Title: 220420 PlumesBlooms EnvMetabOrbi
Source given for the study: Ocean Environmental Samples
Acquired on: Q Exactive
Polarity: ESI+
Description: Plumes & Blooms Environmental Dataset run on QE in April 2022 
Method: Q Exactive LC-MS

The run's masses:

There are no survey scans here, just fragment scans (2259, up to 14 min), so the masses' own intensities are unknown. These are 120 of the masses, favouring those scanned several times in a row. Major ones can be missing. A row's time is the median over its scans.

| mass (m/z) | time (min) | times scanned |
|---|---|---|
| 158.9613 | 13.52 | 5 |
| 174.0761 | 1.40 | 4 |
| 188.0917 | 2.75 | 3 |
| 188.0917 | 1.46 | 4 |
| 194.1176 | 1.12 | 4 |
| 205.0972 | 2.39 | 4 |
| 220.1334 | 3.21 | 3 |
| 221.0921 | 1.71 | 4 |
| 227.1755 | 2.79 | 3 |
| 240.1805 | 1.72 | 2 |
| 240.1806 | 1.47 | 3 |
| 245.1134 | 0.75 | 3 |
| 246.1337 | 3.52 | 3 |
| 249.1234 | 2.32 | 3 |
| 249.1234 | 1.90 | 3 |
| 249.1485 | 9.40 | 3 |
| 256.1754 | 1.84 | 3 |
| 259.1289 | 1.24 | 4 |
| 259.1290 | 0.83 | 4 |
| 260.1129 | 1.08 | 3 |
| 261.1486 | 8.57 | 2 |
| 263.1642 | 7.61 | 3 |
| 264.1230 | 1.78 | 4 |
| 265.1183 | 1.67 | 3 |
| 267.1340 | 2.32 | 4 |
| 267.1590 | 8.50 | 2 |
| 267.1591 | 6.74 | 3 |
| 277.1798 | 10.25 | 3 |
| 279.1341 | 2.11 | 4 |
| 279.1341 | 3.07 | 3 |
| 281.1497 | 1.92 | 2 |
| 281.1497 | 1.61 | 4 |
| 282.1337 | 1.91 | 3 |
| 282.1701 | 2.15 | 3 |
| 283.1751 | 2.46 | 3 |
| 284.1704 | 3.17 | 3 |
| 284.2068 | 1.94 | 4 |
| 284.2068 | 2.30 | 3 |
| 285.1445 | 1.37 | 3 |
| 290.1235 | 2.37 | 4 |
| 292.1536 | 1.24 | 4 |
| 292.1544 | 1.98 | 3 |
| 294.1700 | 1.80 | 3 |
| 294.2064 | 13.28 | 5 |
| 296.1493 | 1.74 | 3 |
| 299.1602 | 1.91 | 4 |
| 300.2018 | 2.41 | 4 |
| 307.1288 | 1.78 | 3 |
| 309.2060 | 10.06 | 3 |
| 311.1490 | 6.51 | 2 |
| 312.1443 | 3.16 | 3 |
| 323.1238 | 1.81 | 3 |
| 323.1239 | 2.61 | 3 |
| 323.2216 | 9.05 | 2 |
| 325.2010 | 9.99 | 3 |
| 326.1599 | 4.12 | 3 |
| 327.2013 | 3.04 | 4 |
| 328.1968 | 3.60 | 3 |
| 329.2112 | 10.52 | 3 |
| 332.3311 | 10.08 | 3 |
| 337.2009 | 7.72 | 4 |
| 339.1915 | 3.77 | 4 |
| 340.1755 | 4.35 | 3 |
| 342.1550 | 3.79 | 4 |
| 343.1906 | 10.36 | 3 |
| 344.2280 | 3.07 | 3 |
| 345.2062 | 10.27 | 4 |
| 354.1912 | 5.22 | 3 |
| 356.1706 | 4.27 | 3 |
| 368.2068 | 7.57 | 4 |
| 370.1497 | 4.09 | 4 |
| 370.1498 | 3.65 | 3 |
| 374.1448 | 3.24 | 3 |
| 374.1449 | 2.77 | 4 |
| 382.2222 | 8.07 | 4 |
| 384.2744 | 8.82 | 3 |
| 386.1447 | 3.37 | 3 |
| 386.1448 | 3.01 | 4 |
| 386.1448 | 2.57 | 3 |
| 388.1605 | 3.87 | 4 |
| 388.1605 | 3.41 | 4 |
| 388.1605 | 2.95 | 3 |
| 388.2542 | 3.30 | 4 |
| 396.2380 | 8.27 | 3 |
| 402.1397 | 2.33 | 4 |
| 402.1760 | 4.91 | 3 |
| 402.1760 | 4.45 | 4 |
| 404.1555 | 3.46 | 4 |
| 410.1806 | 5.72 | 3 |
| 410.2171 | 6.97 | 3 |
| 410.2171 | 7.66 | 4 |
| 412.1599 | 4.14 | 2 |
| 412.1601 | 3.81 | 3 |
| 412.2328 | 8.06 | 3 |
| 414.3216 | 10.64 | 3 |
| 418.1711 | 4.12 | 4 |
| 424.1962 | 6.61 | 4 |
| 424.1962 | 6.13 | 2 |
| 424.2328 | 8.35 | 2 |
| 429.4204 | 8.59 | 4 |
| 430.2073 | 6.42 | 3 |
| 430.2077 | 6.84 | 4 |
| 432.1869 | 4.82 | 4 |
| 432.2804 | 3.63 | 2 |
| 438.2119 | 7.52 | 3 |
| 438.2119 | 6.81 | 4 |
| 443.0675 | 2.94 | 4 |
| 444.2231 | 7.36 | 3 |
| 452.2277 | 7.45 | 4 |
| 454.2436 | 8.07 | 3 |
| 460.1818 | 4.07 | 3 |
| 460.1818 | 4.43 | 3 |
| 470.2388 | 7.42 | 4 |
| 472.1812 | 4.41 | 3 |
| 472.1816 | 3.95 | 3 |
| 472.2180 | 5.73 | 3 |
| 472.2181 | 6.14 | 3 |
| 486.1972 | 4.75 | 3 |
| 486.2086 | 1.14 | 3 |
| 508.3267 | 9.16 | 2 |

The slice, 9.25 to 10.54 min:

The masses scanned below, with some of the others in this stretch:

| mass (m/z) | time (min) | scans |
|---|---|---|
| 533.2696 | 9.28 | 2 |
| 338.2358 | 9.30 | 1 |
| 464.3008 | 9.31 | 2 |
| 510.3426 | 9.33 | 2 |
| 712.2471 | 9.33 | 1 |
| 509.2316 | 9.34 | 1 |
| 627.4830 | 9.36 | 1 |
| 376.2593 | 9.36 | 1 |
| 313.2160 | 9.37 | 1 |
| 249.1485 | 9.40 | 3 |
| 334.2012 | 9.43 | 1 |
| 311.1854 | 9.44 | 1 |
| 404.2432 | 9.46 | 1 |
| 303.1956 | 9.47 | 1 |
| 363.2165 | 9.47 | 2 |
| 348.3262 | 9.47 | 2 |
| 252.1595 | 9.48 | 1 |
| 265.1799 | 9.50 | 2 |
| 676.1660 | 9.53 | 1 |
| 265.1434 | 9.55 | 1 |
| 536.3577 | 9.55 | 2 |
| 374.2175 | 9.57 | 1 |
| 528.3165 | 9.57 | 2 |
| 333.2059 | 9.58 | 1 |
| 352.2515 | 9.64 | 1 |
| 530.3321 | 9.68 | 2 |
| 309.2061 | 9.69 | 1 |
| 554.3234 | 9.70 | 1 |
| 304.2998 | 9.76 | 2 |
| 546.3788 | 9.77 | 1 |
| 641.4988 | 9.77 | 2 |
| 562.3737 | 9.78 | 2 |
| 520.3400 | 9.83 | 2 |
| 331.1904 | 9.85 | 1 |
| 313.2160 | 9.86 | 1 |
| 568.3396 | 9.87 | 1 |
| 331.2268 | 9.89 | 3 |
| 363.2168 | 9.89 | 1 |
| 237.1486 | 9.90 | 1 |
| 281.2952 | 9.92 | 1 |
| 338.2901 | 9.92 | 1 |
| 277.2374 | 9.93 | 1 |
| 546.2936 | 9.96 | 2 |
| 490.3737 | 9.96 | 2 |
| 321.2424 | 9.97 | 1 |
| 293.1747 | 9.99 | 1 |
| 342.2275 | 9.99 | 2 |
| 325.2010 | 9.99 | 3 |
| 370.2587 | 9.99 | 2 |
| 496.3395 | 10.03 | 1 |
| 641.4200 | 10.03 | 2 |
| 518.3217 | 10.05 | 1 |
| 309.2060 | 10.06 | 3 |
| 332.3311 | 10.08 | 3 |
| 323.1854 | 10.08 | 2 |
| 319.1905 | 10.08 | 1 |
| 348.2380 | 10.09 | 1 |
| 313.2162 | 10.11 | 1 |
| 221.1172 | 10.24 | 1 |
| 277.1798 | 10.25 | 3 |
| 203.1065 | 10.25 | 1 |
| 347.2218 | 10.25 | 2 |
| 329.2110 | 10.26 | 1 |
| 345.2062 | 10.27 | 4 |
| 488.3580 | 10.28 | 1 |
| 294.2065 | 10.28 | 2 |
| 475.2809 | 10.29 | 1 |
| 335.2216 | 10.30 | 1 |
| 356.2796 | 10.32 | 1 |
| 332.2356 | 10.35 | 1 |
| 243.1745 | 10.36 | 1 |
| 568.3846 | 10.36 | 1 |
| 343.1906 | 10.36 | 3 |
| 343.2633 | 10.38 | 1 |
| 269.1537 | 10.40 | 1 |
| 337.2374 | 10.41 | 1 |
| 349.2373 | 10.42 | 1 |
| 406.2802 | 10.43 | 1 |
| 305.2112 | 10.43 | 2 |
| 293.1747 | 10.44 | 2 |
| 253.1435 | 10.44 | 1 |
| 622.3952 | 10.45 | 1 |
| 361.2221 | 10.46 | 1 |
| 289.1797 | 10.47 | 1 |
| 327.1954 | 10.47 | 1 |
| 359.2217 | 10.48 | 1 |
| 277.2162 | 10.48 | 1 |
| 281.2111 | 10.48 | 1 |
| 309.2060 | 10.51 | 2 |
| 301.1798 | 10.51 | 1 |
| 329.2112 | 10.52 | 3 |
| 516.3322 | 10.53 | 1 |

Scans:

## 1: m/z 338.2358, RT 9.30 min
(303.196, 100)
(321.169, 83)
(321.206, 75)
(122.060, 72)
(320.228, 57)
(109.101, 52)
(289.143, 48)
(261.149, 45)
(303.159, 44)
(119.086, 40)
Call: Ion formula C16H36NO4S+; adduct and structure open. A better scan would help confirm this.

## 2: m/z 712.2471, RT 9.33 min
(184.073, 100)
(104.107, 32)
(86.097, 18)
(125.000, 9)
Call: By mass alone: 104.107 C5H14NO+, 86.097 C5H12N+. Formula candidates: C36H39N3NaO11+, score 0.58. Top candidate: [M+Na]+ of C36H39N3O11. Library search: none.

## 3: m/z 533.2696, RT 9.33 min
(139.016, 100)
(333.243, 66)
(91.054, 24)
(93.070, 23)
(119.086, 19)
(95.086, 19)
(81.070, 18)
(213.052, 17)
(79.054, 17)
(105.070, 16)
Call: By mass alone: 119.086 C9H11+, 95.086 C7H11+, 93.070 C7H9+, 91.054 C7H7+, 81.070 C6H9+. Formula candidates: C26H46O7PS+, score 0.10. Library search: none.

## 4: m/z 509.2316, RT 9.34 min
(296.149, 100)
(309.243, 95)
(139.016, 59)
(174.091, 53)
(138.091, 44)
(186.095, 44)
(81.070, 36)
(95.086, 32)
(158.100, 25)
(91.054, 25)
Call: By mass alone: 138.091 C8H12NO+, 95.086 C7H11+, 91.054 C7H7+, 81.070 C6H9+. No confident formula. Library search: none.

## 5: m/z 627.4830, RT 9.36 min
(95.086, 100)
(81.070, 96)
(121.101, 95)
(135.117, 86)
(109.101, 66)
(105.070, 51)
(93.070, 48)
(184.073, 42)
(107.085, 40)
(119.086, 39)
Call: By mass alone: 135.117 C10H15+, 121.101 C9H13+, 109.101 C8H13+, 95.086 C7H11+, 81.070 C6H9+. No confident formula. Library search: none.

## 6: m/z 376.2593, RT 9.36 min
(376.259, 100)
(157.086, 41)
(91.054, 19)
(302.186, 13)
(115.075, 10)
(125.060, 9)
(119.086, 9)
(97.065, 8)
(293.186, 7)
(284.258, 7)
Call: C21H34N3O3+; most likely C21H33N3O3 as [M+H]+. No structure assigned. A better scan would help confirm this. Confidence 0.78.
Ranked candidates for C21H33N3O3 [M+H]+:
  CC(C)(C)C(=O)Nc1cc(NC(=O)C(C)(C)C)cc(NC(=O)C(C)(C)C)c1 (0.19)
  none of these (0.81)

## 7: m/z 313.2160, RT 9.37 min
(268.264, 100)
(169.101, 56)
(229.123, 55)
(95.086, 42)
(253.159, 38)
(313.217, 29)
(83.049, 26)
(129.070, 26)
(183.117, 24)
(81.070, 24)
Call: Assigned ions: 229.123 C15H17O2+, 169.101 C13H13+. Ion formula C21H29O2+; adduct and structure open. Confidence 1.00.

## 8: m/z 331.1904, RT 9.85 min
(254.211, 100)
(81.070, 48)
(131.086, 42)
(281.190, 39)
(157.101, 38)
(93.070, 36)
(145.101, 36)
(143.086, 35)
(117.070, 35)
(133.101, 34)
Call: Fragments: 131.086 C10H11+, 81.070 C6H9+. Ion formula C20H27O4+; adduct and structure open. Confidence 0.99.

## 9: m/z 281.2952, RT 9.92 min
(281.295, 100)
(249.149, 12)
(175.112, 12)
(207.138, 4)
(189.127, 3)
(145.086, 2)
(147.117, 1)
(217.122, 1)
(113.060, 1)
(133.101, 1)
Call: No confident formula. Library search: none.

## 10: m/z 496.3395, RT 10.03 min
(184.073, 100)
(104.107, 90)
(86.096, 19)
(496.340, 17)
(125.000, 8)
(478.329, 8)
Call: Fragment formulas: 184.073 C5H15NO4P+, 104.107 C5H14NO+, 86.096 C5H12N+. Level 3: LPC 16:0 | C24H50NO7P | [M+H]+. Branching and the place of the chain on the backbone are not determined.

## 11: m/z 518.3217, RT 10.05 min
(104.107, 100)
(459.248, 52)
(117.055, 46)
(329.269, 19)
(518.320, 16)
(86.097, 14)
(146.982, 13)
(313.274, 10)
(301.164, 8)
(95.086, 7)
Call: Elutes with scan 10, and together they fit one molecule, C24H50NO7P, as [M+H]+ there and [M+Na]+ here. Precursor loses C3H9N to 459.248. Fragment formulas: 459.248 C21H41NaO7P+, 104.107 C5H14NO+. Probably LPC 16:0, C24H50NO7P, as [M+Na]+. Confidence 0.81.

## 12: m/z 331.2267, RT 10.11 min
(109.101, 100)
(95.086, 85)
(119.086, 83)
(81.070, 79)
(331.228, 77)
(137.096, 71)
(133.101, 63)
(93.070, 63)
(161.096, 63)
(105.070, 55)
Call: Ion formula C21H31O3+; adduct and structure open. Confidence 1.00.

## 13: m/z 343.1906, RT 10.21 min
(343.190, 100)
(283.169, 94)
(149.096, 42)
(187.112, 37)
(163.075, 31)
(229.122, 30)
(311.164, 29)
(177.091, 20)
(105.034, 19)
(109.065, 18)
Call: Ion formula C21H27O4+; adduct and structure open. Confidence 1.00.

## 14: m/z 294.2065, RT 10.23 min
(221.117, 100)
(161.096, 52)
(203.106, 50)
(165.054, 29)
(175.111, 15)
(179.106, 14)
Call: Ion formula C17H28NO3+; adduct and structure open. Confidence 1.00. Class: Benzene and substituted derivatives.

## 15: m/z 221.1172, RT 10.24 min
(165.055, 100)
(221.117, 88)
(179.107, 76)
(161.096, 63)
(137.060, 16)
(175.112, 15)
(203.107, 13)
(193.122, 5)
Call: Ion formula C13H17O3+; adduct and structure open. Confidence 1.00.

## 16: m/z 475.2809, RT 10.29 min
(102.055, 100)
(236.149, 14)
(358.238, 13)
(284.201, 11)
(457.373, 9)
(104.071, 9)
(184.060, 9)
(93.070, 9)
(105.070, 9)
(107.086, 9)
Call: Best ion formula, uncertain: C26H39N2O6+. Confidence 0.51.
Ranked candidates for C26H38N2O6 [M+H]+:
  CC(=O)ON=C(C)C1C(C[N+](=O)[O-])CC2C3CC=C4CC(OC(C)=O)CCC4(C)C3CCC21C (0.29)
  none of these (0.71)

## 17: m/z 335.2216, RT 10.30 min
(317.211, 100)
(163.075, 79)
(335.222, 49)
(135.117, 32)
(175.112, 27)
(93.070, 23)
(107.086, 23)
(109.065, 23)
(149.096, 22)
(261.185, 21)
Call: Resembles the [M+H-2H2O]+ spectrum of FA 18:2;O3 (m/z 293.2111); the precursor differs by +C2H2O. Ion formula C20H31O4+. The formula is firmer than the structure.

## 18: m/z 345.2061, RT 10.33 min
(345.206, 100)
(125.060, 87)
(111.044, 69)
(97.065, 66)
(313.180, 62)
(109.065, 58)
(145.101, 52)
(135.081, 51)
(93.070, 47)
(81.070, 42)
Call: Ion formula C21H29O4+; adduct and structure open. Confidence 1.00.

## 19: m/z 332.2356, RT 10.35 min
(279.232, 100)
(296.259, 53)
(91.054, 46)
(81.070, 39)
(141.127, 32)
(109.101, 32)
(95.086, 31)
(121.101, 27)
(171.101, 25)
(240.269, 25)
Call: Precursor loses HCl to 296.259. By mass alone: 141.127 C9H17O+, 109.101 C8H13+, 95.086 C7H11+, 91.054 C7H7+, 81.070 C6H9+. No confident formula. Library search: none.

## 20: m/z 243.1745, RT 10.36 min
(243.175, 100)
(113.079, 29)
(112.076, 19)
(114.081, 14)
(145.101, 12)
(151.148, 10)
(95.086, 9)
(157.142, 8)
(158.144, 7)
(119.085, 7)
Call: Ion formula C17H23O+; adduct and structure open. A better scan would help confirm this.

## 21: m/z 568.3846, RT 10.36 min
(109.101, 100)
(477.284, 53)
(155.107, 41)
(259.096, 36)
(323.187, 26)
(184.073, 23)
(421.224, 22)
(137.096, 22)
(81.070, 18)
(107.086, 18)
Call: Fragments: 155.107 C9H15O2+, 109.101 C8H13+. C31H54NO8+; most likely C31H50O8 as [M+NH4]+. No structure assigned. Confidence 0.83.

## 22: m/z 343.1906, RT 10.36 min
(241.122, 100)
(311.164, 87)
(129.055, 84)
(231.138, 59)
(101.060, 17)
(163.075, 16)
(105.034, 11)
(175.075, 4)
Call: Fragment formulas: 311.164 C20H23O3+, 241.122 C16H17O2+, 231.138 C15H19O2+, 163.075 C10H11O2+, 129.055 C6H9O3+, 101.060 C5H9O2+. Ion formula C21H27O4+; adduct and structure open. Confidence 1.00.

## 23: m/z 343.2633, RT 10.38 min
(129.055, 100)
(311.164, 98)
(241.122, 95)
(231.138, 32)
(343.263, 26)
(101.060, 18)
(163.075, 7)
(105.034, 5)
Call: By mass alone: 129.055 C6H9O3+, 101.060 C5H9O2+. No confident formula. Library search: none.

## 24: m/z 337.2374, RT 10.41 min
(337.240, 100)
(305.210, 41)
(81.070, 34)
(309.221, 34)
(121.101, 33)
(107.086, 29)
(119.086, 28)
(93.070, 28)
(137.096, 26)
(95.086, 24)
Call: Fragments: 137.096 C9H13O+, 121.101 C9H13+, 119.086 C9H11+, 107.086 C8H11+, 93.070 C7H9+, 81.070 C6H9+. Ion formula C20H33O4+; adduct and structure open. Confidence 1.00.

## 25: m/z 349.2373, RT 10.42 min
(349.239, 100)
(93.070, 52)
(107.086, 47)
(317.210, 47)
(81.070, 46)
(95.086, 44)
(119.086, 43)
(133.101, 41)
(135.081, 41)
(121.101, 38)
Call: Precursor loses CH4O to 317.210. C21H33O4+; most likely C21H32O4 as [M+H]+. No structure assigned. Confidence 0.78.

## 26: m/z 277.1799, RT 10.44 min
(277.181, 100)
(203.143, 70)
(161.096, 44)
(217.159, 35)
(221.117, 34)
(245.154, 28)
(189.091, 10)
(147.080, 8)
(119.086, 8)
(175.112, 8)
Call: Ion formula C17H25O3+; adduct and structure open. Confidence 1.00.

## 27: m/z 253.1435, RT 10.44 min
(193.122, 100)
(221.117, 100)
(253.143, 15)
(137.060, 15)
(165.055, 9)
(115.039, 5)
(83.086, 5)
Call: Ion formula C14H21O4+; adduct and structure open. Confidence 1.00.

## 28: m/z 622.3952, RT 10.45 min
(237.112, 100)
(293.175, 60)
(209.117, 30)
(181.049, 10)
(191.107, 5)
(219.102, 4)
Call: Best ion formula, uncertain: C34H56NO9+. Confidence 0.67.

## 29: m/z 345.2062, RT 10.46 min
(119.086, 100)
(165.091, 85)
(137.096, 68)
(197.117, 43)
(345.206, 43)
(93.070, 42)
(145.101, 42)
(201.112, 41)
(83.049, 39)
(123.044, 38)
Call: Ion formula C21H29O4+; adduct and structure open. Confidence 0.99.

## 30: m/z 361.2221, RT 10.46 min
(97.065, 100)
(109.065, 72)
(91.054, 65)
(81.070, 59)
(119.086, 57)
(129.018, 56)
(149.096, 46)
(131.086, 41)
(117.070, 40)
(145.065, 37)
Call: Assigned ions: 109.065 C7H9O+, 97.065 C6H9O+, 91.054 C7H7+, 81.070 C6H9+. C18H33O7+; most likely C18H32O7 as [M+H]+. No structure assigned. Confidence 0.72.

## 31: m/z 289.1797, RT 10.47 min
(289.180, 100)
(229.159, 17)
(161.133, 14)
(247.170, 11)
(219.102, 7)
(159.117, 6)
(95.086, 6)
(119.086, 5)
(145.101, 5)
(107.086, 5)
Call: Ion formula C18H25O3+; adduct and structure open. Confidence 1.00.

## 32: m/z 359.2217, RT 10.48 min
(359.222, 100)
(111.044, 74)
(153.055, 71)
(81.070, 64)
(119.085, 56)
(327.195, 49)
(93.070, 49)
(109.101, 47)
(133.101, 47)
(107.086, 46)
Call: C22H31O4+; most likely C22H30O4 as [M+H]+. No structure assigned. Confidence 0.84.
Ranked candidates:
  Canrenoic acid, CC12CCC(=O)C=C1C=CC1C2CCC2(C)C1CCC2(O)CCC(=O)O as [M+H]+ (0.29)
  COC(=O)CCCC(O)C(O)C=CC=CC#CC=CC(O)C1CCCCC1 as [M+H-H2O]+ (0.08)
  O=C(O)CCCC(O)C(O)C=CC=CC#CC=CC1(O)CCCCCCC1 as [M+H-H2O]+ (0.04)
  none of these (0.59)

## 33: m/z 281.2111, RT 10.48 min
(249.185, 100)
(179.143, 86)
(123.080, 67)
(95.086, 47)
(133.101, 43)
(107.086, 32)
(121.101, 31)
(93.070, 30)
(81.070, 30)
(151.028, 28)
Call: Precursor loses CH4O to 249.185. Fragment formulas: 249.185 C16H25O2+, 179.143 C12H19O+. Ion formula C17H29O3+; adduct and structure open. Confidence 1.00.

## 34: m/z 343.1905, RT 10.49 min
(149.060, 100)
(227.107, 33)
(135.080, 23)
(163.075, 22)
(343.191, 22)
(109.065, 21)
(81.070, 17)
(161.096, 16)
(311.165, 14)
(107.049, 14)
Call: Ion formula C21H27O4+; adduct and structure open. Confidence 1.00.

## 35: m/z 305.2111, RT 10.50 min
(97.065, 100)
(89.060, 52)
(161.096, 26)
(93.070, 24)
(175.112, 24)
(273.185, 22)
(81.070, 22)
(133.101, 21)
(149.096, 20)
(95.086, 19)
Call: Assigned product ions: 273.185 C18H25O2+, 175.112 C12H15O+, 161.096 C11H13O+, 97.065 C6H9O+, 93.070 C7H9+, 81.070 C6H9+. Ion formula C19H29O3+; adduct and structure open. Confidence 1.00.

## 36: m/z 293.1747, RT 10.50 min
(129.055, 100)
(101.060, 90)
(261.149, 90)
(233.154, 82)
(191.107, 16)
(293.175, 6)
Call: Ion formula C17H25O4+; adduct and structure open. Confidence 1.00.

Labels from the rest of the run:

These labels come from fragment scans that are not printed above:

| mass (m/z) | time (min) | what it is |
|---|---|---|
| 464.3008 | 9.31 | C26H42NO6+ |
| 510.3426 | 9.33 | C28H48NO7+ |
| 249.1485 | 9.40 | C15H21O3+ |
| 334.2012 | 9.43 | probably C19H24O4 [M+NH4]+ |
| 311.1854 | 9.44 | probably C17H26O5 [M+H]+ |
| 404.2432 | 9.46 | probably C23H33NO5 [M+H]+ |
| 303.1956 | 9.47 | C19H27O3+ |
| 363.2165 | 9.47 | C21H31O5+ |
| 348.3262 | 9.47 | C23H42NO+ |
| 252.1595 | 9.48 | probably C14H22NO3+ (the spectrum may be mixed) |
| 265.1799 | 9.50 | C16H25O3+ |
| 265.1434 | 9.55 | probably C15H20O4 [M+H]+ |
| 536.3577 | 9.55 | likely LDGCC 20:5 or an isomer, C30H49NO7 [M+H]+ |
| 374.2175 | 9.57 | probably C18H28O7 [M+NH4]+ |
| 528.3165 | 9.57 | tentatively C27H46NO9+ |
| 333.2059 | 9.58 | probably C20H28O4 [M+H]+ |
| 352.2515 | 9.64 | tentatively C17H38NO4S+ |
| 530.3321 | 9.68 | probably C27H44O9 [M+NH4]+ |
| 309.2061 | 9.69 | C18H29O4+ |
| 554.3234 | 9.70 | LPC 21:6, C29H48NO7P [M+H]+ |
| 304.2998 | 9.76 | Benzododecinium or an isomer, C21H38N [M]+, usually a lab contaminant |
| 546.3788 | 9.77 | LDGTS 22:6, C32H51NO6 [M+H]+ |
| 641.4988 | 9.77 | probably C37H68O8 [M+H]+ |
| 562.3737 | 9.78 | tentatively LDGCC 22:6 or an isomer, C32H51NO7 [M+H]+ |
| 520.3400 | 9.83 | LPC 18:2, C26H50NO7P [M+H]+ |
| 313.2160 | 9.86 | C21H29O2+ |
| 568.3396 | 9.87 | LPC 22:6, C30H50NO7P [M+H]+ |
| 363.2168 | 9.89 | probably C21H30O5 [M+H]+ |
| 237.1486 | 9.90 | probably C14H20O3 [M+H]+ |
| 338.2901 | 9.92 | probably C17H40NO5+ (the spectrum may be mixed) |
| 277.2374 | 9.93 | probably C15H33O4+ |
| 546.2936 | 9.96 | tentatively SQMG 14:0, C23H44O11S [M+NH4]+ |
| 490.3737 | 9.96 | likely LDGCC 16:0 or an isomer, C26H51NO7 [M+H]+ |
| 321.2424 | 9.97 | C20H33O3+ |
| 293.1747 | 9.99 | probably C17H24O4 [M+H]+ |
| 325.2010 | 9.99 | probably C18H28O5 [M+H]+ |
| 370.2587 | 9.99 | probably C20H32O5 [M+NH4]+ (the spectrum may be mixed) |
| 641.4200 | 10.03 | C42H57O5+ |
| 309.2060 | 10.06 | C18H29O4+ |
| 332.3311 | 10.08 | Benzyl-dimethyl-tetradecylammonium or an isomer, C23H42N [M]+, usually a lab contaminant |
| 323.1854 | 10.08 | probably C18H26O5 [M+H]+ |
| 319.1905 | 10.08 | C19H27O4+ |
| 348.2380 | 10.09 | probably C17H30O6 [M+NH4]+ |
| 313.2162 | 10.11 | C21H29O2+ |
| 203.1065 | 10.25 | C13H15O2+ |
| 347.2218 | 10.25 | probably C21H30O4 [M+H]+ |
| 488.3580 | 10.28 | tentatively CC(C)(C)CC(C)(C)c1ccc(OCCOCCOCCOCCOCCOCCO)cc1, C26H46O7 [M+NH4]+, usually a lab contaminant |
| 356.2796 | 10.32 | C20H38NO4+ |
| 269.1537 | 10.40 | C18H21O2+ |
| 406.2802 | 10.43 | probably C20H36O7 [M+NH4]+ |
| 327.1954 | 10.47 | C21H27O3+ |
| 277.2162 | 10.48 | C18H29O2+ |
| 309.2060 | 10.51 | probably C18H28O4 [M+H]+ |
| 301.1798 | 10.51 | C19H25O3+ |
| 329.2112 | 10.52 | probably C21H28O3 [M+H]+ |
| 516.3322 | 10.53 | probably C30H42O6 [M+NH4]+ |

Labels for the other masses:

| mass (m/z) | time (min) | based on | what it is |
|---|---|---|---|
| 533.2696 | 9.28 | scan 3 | unknown |
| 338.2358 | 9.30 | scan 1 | probably C16H36NO4S+ |
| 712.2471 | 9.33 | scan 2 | unknown |
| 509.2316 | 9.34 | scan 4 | unknown |
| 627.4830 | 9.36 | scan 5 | unknown |
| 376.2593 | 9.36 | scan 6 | probably C21H33N3O3 [M+H]+ |
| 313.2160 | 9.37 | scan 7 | C21H29O2+ |
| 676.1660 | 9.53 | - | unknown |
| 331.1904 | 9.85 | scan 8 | C20H27O4+ |
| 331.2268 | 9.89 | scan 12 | C21H31O3+ |
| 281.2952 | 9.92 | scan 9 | unknown |
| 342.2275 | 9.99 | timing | probably [M+NH4]+ of the molecule that gives 325.2010 (C18H28O5) |
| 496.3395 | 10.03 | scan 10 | LPC 16:0, C24H50NO7P [M+H]+ |
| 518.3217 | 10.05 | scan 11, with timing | probably [M+Na]+ of the molecule that gives 496.3395 (LPC 16:0) |
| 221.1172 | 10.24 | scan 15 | C13H17O3+ |
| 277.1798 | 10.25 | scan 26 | C17H25O3+ |
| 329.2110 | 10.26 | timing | probably [M+H-H2O]+ of the molecule that gives 347.2218 (C21H30O4) |
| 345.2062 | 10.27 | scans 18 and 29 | C21H29O4+ |
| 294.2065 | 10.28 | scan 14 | C17H28NO3+ |
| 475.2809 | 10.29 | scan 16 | tentatively C26H39N2O6+ |
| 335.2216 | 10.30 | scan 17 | C20H31O4+ |
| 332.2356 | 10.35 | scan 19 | unknown |
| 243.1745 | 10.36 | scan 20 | probably C17H23O+ |
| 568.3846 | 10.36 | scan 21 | probably C31H50O8 [M+NH4]+ |
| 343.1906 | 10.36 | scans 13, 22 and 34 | C21H27O4+ |
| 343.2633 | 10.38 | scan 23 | unknown |
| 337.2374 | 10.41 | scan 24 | C20H33O4+ |
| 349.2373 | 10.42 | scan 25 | probably C21H32O4 [M+H]+ |
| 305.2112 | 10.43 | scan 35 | C19H29O3+ |
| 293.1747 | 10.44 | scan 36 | C17H25O4+ |
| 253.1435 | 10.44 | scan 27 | C14H21O4+ |
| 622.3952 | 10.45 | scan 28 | tentatively C34H56NO9+ |
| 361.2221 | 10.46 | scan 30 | probably C18H32O7 [M+H]+ |
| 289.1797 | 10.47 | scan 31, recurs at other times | C18H25O3+ (perhaps background, or a peak's tail) |
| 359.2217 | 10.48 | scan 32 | probably C22H30O4 [M+H]+ |
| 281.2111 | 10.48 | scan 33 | C17H29O3+ |

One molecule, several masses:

- At 9.99 min, 2 masses probably come from one molecule, C18H28O5: 325.2010 [M+H]+ and 342.2275 [M+NH4]+.
- At 10.03 min, 2 masses probably come from one molecule, LPC 16:0 (C24H50NO7P): 496.3395 [M+H]+ and 518.3217 [M+Na]+.
- At 10.25 min, 2 masses probably come from one molecule, C21H30O4: 347.2218 [M+H]+ and 329.2110 [M+H-H2O]+.